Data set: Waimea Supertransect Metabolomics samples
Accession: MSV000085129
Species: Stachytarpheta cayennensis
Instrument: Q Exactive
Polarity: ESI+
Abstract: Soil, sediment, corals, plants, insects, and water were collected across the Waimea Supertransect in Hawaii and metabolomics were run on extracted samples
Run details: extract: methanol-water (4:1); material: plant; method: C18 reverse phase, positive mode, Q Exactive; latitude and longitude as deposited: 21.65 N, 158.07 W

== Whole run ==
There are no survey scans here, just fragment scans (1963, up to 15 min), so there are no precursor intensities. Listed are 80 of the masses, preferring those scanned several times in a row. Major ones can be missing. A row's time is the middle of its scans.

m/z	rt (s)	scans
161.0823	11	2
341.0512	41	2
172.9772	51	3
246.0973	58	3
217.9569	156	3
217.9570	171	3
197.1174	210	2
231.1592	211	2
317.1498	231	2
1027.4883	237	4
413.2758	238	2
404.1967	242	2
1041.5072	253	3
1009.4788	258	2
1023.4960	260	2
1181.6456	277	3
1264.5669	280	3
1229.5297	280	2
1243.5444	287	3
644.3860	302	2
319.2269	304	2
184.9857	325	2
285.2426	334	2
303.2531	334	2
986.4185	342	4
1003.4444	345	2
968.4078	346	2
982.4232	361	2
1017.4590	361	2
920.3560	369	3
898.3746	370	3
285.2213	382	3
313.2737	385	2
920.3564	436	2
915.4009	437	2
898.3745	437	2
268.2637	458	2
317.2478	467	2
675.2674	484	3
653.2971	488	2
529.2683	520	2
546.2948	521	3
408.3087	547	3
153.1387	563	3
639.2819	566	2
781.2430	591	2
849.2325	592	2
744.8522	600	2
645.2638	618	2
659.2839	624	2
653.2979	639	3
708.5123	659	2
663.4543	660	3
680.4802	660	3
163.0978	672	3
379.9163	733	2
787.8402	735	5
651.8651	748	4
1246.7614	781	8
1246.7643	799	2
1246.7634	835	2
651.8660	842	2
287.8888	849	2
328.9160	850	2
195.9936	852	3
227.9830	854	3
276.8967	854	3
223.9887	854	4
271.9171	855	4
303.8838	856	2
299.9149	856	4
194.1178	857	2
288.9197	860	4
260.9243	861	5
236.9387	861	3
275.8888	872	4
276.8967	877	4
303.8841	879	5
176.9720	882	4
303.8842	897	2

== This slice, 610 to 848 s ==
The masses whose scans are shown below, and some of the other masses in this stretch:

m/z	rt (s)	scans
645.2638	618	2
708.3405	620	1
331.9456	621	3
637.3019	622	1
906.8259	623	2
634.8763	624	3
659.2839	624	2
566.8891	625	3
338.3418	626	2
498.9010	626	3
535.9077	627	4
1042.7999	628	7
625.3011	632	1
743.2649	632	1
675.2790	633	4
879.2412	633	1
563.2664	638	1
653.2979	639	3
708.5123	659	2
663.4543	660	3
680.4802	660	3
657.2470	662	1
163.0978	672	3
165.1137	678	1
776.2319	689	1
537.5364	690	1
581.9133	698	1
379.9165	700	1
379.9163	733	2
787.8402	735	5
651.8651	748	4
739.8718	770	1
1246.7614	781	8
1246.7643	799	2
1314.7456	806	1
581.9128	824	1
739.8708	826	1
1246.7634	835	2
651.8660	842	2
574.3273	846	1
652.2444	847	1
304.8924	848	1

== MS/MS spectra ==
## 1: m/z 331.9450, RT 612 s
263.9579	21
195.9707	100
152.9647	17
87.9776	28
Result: Reads as inorganic or metal-containing ion.

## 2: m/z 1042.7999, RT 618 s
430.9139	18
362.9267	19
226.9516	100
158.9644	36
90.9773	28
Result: Reads as salt cluster ion.

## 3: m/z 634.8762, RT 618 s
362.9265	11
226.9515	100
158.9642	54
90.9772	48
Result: Reads as salt cluster ion.

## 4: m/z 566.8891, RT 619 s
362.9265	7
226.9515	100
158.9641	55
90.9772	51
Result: Reads as salt cluster ion.

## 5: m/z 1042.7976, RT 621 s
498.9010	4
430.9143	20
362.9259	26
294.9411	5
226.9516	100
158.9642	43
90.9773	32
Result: Reads as salt cluster ion.

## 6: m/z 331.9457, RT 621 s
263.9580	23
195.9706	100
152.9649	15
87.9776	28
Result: Reads as inorganic or metal-containing ion.

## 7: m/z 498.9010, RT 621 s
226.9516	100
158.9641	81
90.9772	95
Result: Reads as salt cluster ion.

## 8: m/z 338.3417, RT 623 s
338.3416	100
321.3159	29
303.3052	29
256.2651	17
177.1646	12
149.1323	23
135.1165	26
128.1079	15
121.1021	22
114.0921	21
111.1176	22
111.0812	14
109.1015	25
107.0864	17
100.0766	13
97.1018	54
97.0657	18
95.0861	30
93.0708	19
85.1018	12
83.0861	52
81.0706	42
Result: Ion C22H44NO+, likely [M+H]+ of C22H43NO; structure open. Likely class: Fatty Acyls.

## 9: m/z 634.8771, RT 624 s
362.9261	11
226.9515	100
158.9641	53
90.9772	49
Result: Reads as salt cluster ion.

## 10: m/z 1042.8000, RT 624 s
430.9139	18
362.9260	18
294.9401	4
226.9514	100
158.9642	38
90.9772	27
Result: Reads as salt cluster ion.

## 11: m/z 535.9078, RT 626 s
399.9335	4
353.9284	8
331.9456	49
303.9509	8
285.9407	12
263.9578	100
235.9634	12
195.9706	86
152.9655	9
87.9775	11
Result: Reads as inorganic or metal-containing ion.

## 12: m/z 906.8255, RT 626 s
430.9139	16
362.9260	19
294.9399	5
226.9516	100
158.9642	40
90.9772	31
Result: Reads as salt cluster ion. This scan alone may not settle the call.

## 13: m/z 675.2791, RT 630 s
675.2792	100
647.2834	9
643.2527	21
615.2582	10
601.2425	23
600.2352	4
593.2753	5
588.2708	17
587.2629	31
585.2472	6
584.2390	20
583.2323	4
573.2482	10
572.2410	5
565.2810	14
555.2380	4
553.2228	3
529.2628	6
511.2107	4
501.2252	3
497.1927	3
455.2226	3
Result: Ion C37H40N4NaO7+, likely [M+Na]+ of C37H40N4O7; structure open. Likely class: Tetrapyrroles and derivatives.
Structure candidates for C37H40N4O7 [M+Na]+, most likely first:
C=Cc1c(C)c2cc3nc(c4c5nc(cc6[nH]c(cc1[nH]2)c(C)c6CC)C(C)=C5C(=O)OC4(OC)C(=O)OC)C(CCC(=O)OC)C3C 0.16
C=Cc1c(C)c2cc3nc(c(C(=O)C(=O)OC)c4nc(cc5[nH]c(cc1[nH]2)c(C)c5CC)C(C)=C4C(=O)OC)C(CCC(=O)OC)C3C (in silico) 0.04
none of these 0.80

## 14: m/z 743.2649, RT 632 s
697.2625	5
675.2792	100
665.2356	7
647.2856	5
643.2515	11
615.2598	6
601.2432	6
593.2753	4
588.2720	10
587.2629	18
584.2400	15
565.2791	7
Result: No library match. Formula candidates: C36H43N2O15+ 0.23.

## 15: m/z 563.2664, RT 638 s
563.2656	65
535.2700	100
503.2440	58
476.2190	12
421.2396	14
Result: Best ion formula, uncertain: C34H35N4O4+.

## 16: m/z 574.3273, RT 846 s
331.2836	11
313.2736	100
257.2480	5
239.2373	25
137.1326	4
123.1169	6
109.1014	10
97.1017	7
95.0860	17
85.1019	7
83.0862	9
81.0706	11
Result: Composition C25H52NO11S+; not identified further.

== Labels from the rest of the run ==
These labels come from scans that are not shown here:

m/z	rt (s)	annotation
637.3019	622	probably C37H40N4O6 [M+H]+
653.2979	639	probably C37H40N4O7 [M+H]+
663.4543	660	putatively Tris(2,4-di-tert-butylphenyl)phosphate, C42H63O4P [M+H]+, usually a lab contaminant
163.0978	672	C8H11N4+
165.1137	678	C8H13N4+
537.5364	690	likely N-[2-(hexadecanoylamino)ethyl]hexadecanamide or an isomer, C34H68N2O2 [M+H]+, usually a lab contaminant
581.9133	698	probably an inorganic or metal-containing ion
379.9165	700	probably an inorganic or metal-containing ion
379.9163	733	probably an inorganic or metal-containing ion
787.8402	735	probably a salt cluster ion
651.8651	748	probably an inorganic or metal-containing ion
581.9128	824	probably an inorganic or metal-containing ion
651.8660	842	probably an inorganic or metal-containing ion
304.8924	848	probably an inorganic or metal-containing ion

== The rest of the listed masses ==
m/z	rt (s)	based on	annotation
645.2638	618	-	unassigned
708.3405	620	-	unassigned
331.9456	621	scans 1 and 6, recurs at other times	probably an inorganic or metal-containing ion (perhaps background, or a peak's tail)
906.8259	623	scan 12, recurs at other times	probably a salt cluster ion (perhaps background, or a peak's tail)
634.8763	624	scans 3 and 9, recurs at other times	probably a salt cluster ion (perhaps background, or a peak's tail)
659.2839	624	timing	probably [M+Na]+ of the molecule that gives 637.3019 (C37H40N4O6)
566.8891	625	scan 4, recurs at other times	probably a salt cluster ion (perhaps background, or a peak's tail)
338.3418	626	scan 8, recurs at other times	probably C22H43NO [M+H]+ (perhaps background, or a peak's tail)
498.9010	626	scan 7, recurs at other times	probably a salt cluster ion (perhaps background, or a peak's tail)
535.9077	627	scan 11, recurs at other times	probably an inorganic or metal-containing ion (perhaps background, or a peak's tail)
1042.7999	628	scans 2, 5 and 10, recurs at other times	probably a salt cluster ion (perhaps background, or a peak's tail)
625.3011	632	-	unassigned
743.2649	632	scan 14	unassigned
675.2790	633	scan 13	probably C37H40N4O7 [M+Na]+
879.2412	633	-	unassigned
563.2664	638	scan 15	tentatively C34H35N4O4+
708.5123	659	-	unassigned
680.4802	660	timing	probably [M+NH4]+ of the molecule that gives 663.4543 (putatively Tris(2,4-di-tert-butylphenyl)phosphate), usually a lab contaminant
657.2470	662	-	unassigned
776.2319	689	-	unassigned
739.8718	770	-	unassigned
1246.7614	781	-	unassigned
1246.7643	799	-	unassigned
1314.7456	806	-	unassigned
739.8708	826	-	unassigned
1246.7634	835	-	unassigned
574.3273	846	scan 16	probably C25H52NO11S+
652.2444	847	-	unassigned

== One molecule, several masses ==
- At 622 s, 2 masses probably come from one molecule, C37H40N4O6: 637.3019 [M+H]+ and 659.2839 [M+Na]+.
- At 660 s, 2 masses probably come from one molecule, putatively Tris(2,4-di-tert-butylphenyl)phosphate (C42H63O4P), usually a lab contaminant: 663.4543 [M+H]+ and 680.4802 [M+NH4]+.